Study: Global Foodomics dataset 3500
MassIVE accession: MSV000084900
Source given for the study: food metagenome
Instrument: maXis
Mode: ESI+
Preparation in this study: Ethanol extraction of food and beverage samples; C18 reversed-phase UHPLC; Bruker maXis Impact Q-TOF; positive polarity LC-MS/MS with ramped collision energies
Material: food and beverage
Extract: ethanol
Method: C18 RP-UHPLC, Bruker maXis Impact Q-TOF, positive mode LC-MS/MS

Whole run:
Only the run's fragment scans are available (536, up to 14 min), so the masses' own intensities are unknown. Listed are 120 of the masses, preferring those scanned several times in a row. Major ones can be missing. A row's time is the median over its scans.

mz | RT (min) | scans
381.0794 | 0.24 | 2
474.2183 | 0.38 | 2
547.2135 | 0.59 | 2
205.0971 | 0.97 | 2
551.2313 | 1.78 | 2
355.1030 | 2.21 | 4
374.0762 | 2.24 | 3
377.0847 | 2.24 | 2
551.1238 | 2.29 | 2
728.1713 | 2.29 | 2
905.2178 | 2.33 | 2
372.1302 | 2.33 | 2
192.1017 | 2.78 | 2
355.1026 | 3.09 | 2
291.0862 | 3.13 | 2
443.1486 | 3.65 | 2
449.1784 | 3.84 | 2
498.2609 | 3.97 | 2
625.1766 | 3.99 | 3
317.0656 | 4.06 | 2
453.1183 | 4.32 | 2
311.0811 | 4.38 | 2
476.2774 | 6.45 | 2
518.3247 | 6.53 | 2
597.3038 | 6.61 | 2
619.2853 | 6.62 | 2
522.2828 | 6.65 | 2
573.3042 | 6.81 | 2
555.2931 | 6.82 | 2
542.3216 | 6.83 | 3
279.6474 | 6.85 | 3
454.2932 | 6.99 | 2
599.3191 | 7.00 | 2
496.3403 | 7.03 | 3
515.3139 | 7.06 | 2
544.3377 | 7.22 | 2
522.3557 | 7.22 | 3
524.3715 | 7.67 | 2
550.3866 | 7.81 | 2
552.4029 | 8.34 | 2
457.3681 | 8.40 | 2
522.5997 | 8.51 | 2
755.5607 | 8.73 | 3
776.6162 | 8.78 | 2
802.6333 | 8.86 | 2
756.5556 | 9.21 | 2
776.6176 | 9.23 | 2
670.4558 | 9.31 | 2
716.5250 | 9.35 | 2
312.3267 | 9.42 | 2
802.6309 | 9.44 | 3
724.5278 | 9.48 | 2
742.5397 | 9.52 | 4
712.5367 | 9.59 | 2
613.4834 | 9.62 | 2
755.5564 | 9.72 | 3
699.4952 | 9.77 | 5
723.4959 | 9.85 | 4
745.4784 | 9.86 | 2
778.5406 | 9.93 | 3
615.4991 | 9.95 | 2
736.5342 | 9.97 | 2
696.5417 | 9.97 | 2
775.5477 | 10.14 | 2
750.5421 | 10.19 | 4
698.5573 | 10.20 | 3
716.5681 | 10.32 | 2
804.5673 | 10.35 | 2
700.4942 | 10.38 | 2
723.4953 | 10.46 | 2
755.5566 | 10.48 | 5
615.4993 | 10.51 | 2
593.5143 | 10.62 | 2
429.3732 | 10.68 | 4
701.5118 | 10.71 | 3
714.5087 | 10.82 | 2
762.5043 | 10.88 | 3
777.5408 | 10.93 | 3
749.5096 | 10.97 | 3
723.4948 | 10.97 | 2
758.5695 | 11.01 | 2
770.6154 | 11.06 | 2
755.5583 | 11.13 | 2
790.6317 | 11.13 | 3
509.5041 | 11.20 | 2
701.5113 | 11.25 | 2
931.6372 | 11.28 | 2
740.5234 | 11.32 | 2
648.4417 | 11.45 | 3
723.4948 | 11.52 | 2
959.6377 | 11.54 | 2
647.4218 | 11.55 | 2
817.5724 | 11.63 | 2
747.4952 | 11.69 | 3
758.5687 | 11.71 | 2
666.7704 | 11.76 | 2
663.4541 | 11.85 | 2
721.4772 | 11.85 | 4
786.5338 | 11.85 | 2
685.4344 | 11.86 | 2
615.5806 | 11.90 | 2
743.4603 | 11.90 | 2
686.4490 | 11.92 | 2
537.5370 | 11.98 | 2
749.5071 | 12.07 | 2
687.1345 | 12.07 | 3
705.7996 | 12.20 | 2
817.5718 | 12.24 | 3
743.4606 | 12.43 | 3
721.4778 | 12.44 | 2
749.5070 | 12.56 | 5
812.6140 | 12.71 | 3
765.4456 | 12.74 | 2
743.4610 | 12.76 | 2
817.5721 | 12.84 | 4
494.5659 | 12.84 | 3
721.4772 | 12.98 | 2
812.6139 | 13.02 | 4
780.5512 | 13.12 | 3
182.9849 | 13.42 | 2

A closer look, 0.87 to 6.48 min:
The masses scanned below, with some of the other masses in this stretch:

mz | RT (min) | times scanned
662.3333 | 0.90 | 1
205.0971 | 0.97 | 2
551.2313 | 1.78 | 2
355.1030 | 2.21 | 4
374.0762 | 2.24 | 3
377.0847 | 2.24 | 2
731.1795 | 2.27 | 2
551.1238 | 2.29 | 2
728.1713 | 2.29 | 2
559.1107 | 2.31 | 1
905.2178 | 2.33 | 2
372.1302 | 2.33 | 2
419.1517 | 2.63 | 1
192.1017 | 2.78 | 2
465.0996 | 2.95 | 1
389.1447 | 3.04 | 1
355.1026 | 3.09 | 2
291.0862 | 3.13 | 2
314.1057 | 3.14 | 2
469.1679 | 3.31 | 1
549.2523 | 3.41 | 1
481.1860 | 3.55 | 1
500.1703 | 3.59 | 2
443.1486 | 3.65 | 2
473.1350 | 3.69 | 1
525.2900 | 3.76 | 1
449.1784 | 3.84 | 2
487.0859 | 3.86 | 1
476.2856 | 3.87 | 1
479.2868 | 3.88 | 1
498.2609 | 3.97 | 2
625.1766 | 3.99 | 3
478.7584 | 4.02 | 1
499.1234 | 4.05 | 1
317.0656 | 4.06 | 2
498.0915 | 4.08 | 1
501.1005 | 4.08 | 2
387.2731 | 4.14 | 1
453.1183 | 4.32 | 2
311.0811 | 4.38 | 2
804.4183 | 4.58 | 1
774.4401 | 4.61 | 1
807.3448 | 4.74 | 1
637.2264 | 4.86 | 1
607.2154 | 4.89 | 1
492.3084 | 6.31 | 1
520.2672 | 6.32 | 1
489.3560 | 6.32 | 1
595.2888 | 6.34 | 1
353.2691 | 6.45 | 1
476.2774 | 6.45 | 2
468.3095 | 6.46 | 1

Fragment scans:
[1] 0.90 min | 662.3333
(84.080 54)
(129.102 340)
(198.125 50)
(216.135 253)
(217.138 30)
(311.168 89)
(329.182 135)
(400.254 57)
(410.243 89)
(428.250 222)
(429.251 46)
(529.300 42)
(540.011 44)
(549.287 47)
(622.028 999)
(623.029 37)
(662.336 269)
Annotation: Small ions: 129.102 C6H13N2O+, 84.080 C5H10N+.

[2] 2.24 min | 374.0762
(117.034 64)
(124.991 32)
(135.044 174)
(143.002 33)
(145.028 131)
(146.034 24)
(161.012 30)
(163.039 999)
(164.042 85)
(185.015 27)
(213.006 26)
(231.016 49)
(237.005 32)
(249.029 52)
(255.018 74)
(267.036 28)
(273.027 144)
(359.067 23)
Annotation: Not annotated.

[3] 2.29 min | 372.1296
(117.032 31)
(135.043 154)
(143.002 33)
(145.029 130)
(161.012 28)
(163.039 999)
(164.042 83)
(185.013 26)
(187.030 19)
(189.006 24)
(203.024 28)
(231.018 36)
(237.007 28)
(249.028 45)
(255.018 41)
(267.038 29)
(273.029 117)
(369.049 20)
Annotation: Tentatively Chlorogenic Acid, O=C(C=Cc1ccc(O)c(O)c1)OC1CC(O)(C(=O)O)CC(O)C1O (C16H18O9, [M+NH4]+). Another ion of the same compound would help confirm this.
Peaks:
135.043 C8H7O2+
145.029 C9H5O2+
163.039 C9H7O3+

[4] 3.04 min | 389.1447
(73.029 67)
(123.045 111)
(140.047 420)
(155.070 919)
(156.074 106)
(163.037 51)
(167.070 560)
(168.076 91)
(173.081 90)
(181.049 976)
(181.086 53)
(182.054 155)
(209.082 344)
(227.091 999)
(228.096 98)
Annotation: Tentatively COc1cc(C(=O)CCOC2OC(CO)C(O)C(O)C2O)cc(OC)c1O or a related isomer (C17H24O10, [M+H]+).
Structure candidates for C17H24O10 [M+H]+, most likely first:
22% COc1cc(C(=O)CCOC2OC(CO)C(O)C(O)C2O)cc(OC)c1O
78% something else
Peaks:
73.029 C3H5O2+
140.047 C7H8O3+•
155.070 C8H11O3+
167.070 C9H11O3+
173.081 C8H13O4+
181.049 C9H9O4+
181.086 C10H13O3+
227.091 C11H15O5+ (loss of C6H10O5)

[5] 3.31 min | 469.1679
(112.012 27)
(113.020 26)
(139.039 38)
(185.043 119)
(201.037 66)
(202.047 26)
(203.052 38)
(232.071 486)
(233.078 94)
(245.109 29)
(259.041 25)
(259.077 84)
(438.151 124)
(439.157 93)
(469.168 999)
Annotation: Tentatively COc1cc(C=CCO)cc(OC)c1OC(CO)COC1OC(CO)C(O)C(O)C1O or a related isomer (C20H30O11, [M+Na]+). Likely class: Organooxygen compounds.
Peaks:
113.020 C3H6NaO3+
139.039 C7H7O3+
185.043 C8H9O5+
201.037 C6H10NaO6+
203.052 C6H12NaO6+
232.071 C11H13NaO4+•
233.078 C11H14NaO4+
439.157 C19H28NaO10+ (loss of CH2O)
469.168 precursor

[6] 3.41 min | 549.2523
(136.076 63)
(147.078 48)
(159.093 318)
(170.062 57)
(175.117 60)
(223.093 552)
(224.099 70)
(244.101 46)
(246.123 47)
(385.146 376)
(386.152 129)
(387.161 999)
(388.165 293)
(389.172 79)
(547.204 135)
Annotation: Ion formula probably C24H38N4NaO9+. Another ion of the same compound would help confirm this.
Peaks:
136.076 C8H10NO+
147.078 C8H12NaO+
223.093 C10H16NaO4+
246.123 C13H16N3O2+
387.161 C16H28NaO9+ (loss of C8H10N4)

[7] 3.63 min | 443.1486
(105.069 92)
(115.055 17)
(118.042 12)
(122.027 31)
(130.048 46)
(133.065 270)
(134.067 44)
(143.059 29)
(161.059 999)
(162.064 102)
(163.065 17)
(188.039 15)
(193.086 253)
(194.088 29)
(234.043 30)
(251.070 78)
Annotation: Ion C19H27N2O8S+, likely [M+H]+ of C19H26N2O8S; structure open. Likely class: Carboxylic acids and derivatives.
Structure candidates for C19H26N2O8S [M+H]+, most likely first:
27% N-gamma-glutamyl-S-sinapyl-cysteine, COc1cc(C=CCSCC(NC(=O)CCC(N)C(=O)O)C(=O)O)cc(OC)c1O
73% something else
Peaks:
105.069 C8H9+
133.065 C9H9O+
161.059 C10H9O2+
193.086 C11H13O3+
251.070 C16H11O3+

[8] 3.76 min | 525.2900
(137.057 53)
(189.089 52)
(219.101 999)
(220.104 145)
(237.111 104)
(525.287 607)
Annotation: Ion formula probably C22H46NaO12+. Another ion of the same compound would help confirm this.
Peaks:
219.101 C13H15O3+
525.287 precursor

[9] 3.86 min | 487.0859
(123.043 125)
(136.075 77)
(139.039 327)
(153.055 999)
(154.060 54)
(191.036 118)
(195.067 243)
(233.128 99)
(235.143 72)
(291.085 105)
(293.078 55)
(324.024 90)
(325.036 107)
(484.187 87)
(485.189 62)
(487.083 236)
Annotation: Tentatively Hyperoside, O=c1c(OC2OC(CO)C(O)C(O)C2O)c(-c2ccc(O)c(O)c2)oc2cc(O)cc(O)c12 or a related isomer (C21H20O12, [M+Na]+). This scan alone may not settle the call.
Structure candidates for C21H20O12 [M+Na]+, most likely first:
26% Hyperoside, O=c1c(OC2OC(CO)C(O)C(O)C2O)c(-c2ccc(O)c(O)c2)oc2cc(O)cc(O)c12
3% Spiraeoside, O=c1c(O)c(-c2ccc(OC3OC(CO)C(O)C(O)C3O)c(O)c2)oc2cc(O)cc(O)c12
71% something else
Peaks:
123.043 C7H7O2+
139.039 C7H7O3+
153.055 C8H9O3+
291.085 C15H15O6+ (loss of C6H5NaO6)
293.078 C16H14NaO4+ (loss of C5H6O8)
487.083 precursor

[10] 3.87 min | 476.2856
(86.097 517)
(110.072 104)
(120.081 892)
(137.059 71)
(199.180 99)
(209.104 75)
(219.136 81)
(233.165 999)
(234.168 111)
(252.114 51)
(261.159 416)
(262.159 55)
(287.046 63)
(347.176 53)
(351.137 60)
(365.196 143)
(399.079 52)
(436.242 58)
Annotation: Small ions: 120.081 C8H10N+, 86.097 C5H12N+.

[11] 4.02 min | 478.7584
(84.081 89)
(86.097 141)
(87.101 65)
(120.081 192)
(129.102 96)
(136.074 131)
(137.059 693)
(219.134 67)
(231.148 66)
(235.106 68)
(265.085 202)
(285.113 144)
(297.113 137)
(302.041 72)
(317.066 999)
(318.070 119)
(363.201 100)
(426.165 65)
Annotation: Small ions: 129.102 C6H13N2O+, 120.081 C8H10N+, 86.097 C5H12N+.

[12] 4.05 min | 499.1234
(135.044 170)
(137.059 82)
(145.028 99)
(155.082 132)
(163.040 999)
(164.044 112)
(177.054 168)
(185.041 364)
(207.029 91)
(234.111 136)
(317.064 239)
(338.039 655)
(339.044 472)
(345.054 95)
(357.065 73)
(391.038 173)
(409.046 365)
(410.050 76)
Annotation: The ion is C25H23O11+. This scan alone may not settle the call.

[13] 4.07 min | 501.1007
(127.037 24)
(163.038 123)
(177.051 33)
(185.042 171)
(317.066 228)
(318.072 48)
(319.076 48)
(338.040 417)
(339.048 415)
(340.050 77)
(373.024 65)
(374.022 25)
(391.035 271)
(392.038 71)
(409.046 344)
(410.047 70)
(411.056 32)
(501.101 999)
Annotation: Ion C22H22NaO12+, likely [M+Na]+ of C22H22O12; structure open. Likely class: Flavonoids.
Structure candidates for C22H22O12 [M+Na]+, most likely first:
22% Rhamnetin 3-galactoside, COc1cc(O)c2c(=O)c(OC3OC(CO)C(O)C(O)C3O)c(-c3ccc(O)c(O)c3)oc2c1
20% Isorhamnetin-3-O-glucoside, COc1cc(-c2oc3cc(O)cc(O)c3c(=O)c2OC2OC(CO)C(O)C(O)C2O)ccc1O
58% something else
Peaks:
163.038 C9H7O3+
185.042 C6H10NaO5+
317.066 C16H13O7+ (loss of C6H9NaO5)
338.040 C16H11NaO7+•
339.048 C16H12NaO7+ (loss of C6H10O5)
411.056 C17H15O12+ (loss of C5H7Na)
501.101 precursor

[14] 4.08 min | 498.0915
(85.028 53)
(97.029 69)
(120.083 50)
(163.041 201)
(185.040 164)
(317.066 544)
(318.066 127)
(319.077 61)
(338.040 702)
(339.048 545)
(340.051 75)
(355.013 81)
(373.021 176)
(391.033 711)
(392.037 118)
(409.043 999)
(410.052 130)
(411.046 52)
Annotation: Small ions: 97.029 C5H5O2+, 85.028 C4H5O2+.

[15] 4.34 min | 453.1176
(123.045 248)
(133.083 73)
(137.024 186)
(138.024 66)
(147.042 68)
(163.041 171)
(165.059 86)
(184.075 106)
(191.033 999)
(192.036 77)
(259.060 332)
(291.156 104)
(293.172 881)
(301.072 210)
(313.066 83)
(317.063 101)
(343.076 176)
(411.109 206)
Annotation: The ion is C24H21O9+. This scan alone may not settle the call.

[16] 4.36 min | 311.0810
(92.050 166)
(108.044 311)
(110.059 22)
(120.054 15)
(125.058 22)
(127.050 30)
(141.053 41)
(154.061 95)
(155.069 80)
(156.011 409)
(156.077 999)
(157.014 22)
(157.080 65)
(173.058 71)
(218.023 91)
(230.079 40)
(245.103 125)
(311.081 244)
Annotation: [M+H]+ of C12H14N4O4S, probably Sulfadimethoxine, COc1cc(NS(=O)(=O)c2ccc(N)cc2)nc(OC)n1. Likely class: Benzene and substituted derivatives.
Structure candidates for C12H14N4O4S [M+H]+, most likely first:
79% Sulfadimethoxine, COc1cc(NS(=O)(=O)c2ccc(N)cc2)nc(OC)n1
9% sulphamoprine, COc1cc(OC)nc(NS(=O)(=O)c2ccc(N)cc2)n1
5% Sulfadoxine, COc1ncnc(NS(=O)(=O)c2ccc(N)cc2)c1OC
7% something else
Peaks:
92.050 C6H6N+
108.044 C6H6NO+
154.061 C6H8N3O2+ (loss of C6H7NO2S)
156.011 C6H6NO2S+ (loss of C6H9N3O2)
156.077 C6H10N3O2+ (loss of C6H5NO2S)
218.023 C6H8N3O4S+ (loss of C6H7N)
245.103 C12H13N4O2+ (loss of H2O2S)
311.081 precursor

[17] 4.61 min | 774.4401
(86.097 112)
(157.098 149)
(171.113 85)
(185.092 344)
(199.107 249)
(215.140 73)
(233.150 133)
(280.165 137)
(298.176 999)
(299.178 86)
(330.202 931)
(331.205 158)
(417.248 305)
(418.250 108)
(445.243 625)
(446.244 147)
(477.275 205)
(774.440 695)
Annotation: Small ions: 171.113 C8H15N2O2+, 86.097 C5H12N+.

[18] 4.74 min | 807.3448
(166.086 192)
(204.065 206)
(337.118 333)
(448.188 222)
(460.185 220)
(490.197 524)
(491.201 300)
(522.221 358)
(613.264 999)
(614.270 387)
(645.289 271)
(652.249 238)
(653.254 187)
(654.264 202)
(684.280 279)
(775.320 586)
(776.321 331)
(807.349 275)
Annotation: Tentatively C=CC1=C(C)C(Cc2[nH]c(C3c4[nH]c(Cc5[nH]c(C=O)c(C)c5CCOC5OC(CO)C(O)C(O)C5O)c(C)c4C(=O)C3C(=O)OC)c(CCC(=O)O)c2C)NC1=O or a related isomer (C41H50N4O13, [M+H]+). Likely class: Tetrapyrroles and derivatives.
Peaks:
166.086 C9H12NO2+
204.065 C11H10NO3+
460.185 C26H26N3O5+
490.197 C27H28N3O6+
491.201 C24H31N2O9+
522.221 C28H32N3O7+
652.249 C33H38N3O11+ (loss of C8H13NO2)
654.264 C33H40N3O11+ (loss of C8H11NO2)
684.280 C39H42NO10+ (loss of C2H9N3O3)
775.320 C40H47N4O12+ (loss of CH4O)
807.349 precursor

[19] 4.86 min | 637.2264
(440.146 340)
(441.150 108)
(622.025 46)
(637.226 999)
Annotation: Ion formula probably C32H38NaO12+.
Structure candidates for C32H38O12 [M+Na]+, most likely first:
10% buddlenol C, COc1cc(C(O)C(CO)Oc2c(OC)cc(C3OCC4C(c5cc(OC)c(O)c(OC)c5)OCC34)cc2OC)ccc1O
90% something else
Peaks:
440.146 C24H24O8+•
637.226 precursor

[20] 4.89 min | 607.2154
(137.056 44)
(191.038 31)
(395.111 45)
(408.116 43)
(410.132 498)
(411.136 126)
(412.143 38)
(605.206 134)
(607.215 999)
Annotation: Ion C31H36NaO11+, likely [M+Na]+ of C31H36O11; structure open. Likely class: Furanoid lignans.
Structure candidates for C31H36O11 [M+Na]+, most likely first:
25% buddlenol B, COc1cc(C(O)C(CO)Oc2c(OC)cc(C3Oc4c(OC)cc(C=CCO)cc4C3CO)cc2OC)ccc1O
23% Hedyotol C, COc1cc(C(O)C(CO)Oc2c(OC)cc(C3OCC4C(c5ccc(O)c(OC)c5)OCC34)cc2OC)ccc1O
52% something else
Peaks:
410.132 C21H23NaO7+•
607.215 precursor

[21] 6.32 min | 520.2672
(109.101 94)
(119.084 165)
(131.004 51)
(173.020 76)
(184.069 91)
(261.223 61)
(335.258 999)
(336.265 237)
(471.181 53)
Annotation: Probably LPS 18:3, C24H42NO9P, as [M+H]+.
Peaks:
109.101 C8H13+
173.020 C3H10O6P+
335.258 C21H35O3+ (loss of C3H8NO6P)
336.265 C17H39NO3P+ (loss of C7H4O6)

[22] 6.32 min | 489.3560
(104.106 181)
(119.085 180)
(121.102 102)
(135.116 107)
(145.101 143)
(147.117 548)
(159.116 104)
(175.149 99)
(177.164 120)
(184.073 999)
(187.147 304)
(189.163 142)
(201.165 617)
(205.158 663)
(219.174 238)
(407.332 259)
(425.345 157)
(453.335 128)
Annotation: Losses from the precursor: 2 H2O to 453.335. Small ions: 147.117 C11H15+, 145.101 C11H13+, 119.085 C9H11+, 104.106 C5H14NO+.

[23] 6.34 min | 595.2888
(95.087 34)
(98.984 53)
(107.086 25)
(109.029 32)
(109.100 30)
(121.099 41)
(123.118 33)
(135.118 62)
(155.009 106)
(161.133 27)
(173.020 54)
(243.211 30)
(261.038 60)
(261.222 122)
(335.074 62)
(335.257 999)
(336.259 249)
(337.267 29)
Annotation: Probably LPI 18:3, C27H47O12P, as [M+H]+.
Peaks:
98.984 H4O4P+
135.118 C10H15+
155.009 C3H8O5P+
173.020 C3H10O6P+
261.038 C13H9O6+
261.222 C18H29O+
335.074 C9H20O11P+
335.257 C21H35O3+

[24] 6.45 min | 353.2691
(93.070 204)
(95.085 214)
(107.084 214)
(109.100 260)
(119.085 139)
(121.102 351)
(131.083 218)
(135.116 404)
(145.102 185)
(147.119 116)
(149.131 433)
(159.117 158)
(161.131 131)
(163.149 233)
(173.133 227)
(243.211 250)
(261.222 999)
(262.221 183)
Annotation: The ion is C21H37O4+. Likely class: Fatty Acyls.
Peaks:
93.070 C7H9+
95.085 C7H11+
107.084 C8H11+
109.100 C8H13+
119.085 C9H11+
121.102 C9H13+
135.116 C10H15+
145.102 C11H13+
149.131 C11H17+
159.117 C12H15+
163.149 C12H19+ (loss of C9H18O4)
173.133 C13H17+
243.211 C18H27+

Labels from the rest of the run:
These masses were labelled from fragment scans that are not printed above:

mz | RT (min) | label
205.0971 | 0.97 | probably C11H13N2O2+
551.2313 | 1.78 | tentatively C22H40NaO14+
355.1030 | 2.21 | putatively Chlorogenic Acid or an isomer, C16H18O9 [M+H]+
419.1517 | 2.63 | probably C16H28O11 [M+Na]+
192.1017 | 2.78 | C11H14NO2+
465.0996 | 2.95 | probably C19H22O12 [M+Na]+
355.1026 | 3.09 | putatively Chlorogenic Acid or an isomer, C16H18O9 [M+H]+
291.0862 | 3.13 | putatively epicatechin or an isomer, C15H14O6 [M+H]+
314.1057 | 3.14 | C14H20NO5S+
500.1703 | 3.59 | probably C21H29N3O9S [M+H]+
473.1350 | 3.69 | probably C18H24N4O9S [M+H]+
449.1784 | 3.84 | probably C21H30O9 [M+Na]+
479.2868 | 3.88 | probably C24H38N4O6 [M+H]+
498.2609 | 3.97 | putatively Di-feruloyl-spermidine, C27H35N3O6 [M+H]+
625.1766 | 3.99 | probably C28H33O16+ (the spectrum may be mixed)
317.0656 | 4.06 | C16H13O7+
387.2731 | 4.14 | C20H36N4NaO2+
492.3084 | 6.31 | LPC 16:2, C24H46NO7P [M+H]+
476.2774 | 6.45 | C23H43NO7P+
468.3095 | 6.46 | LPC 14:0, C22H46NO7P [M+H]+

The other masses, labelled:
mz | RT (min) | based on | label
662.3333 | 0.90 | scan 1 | unknown
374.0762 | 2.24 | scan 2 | unknown
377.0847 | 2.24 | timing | probably [M+Na]+ of the molecule that gives 355.1030 (putatively Chlorogenic Acid or an isomer)
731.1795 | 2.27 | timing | probably [2M+Na]+ of the molecule that gives 355.1030 (putatively Chlorogenic Acid or an isomer)
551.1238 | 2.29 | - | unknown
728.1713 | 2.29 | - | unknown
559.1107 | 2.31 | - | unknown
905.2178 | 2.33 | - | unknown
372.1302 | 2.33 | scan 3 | tentatively Chlorogenic Acid, C16H18O9 [M+NH4]+
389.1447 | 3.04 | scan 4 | tentatively COc1cc(C(=O)CCOC2OC(CO)C(O)C(O)C2O)cc(OC)c1O or an isomer, C17H24O10 [M+H]+
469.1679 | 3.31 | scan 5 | tentatively COc1cc(C=CCO)cc(OC)c1OC(CO)COC1OC(CO)C(O)C(O)C1O or an isomer, C20H30O11 [M+Na]+
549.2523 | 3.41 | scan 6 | tentatively C24H38N4NaO9+
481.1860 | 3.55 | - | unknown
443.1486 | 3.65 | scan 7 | probably C19H26N2O8S [M+H]+
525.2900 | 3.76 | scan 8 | tentatively C22H46NaO12+
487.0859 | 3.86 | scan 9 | tentatively Hyperoside or an isomer, C21H20O12 [M+Na]+
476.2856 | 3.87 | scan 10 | unknown
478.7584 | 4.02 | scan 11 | unknown
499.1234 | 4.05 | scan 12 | probably C25H23O11+
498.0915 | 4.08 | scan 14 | unknown
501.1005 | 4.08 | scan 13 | probably C22H22O12 [M+Na]+
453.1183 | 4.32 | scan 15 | probably C24H21O9+
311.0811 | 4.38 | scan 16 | likely Sulfadimethoxine, C12H14N4O4S [M+H]+, often an added standard
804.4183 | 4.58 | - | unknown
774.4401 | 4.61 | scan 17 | unknown
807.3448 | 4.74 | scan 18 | tentatively C=CC1=C(C)C(Cc2[nH]c(C3c4[nH]c(Cc5[nH]c(C=O)c(C)c5CCOC5OC(CO)C(O)C(O)C5O)c(C)c4C(=O)C3C(=O)OC)c(CCC(=O)O)c2C)NC1=O or an isomer, C41H50N4O13 [M+H]+
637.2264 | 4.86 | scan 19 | tentatively C32H38NaO12+
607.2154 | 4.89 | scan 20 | probably C31H36O11 [M+Na]+
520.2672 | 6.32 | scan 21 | likely LPS 18:3, C24H42NO9P [M+H]+
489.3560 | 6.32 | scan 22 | unknown
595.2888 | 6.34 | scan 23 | likely LPI 18:3, C27H47O12P [M+H]+
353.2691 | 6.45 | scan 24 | C21H37O4+

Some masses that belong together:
- At 2.21 min, 3 masses probably come from one molecule, putatively Chlorogenic Acid or an isomer (C16H18O9): 355.1030 [M+H]+, 377.0847 [M+Na]+ and 731.1795 [2M+Na]+.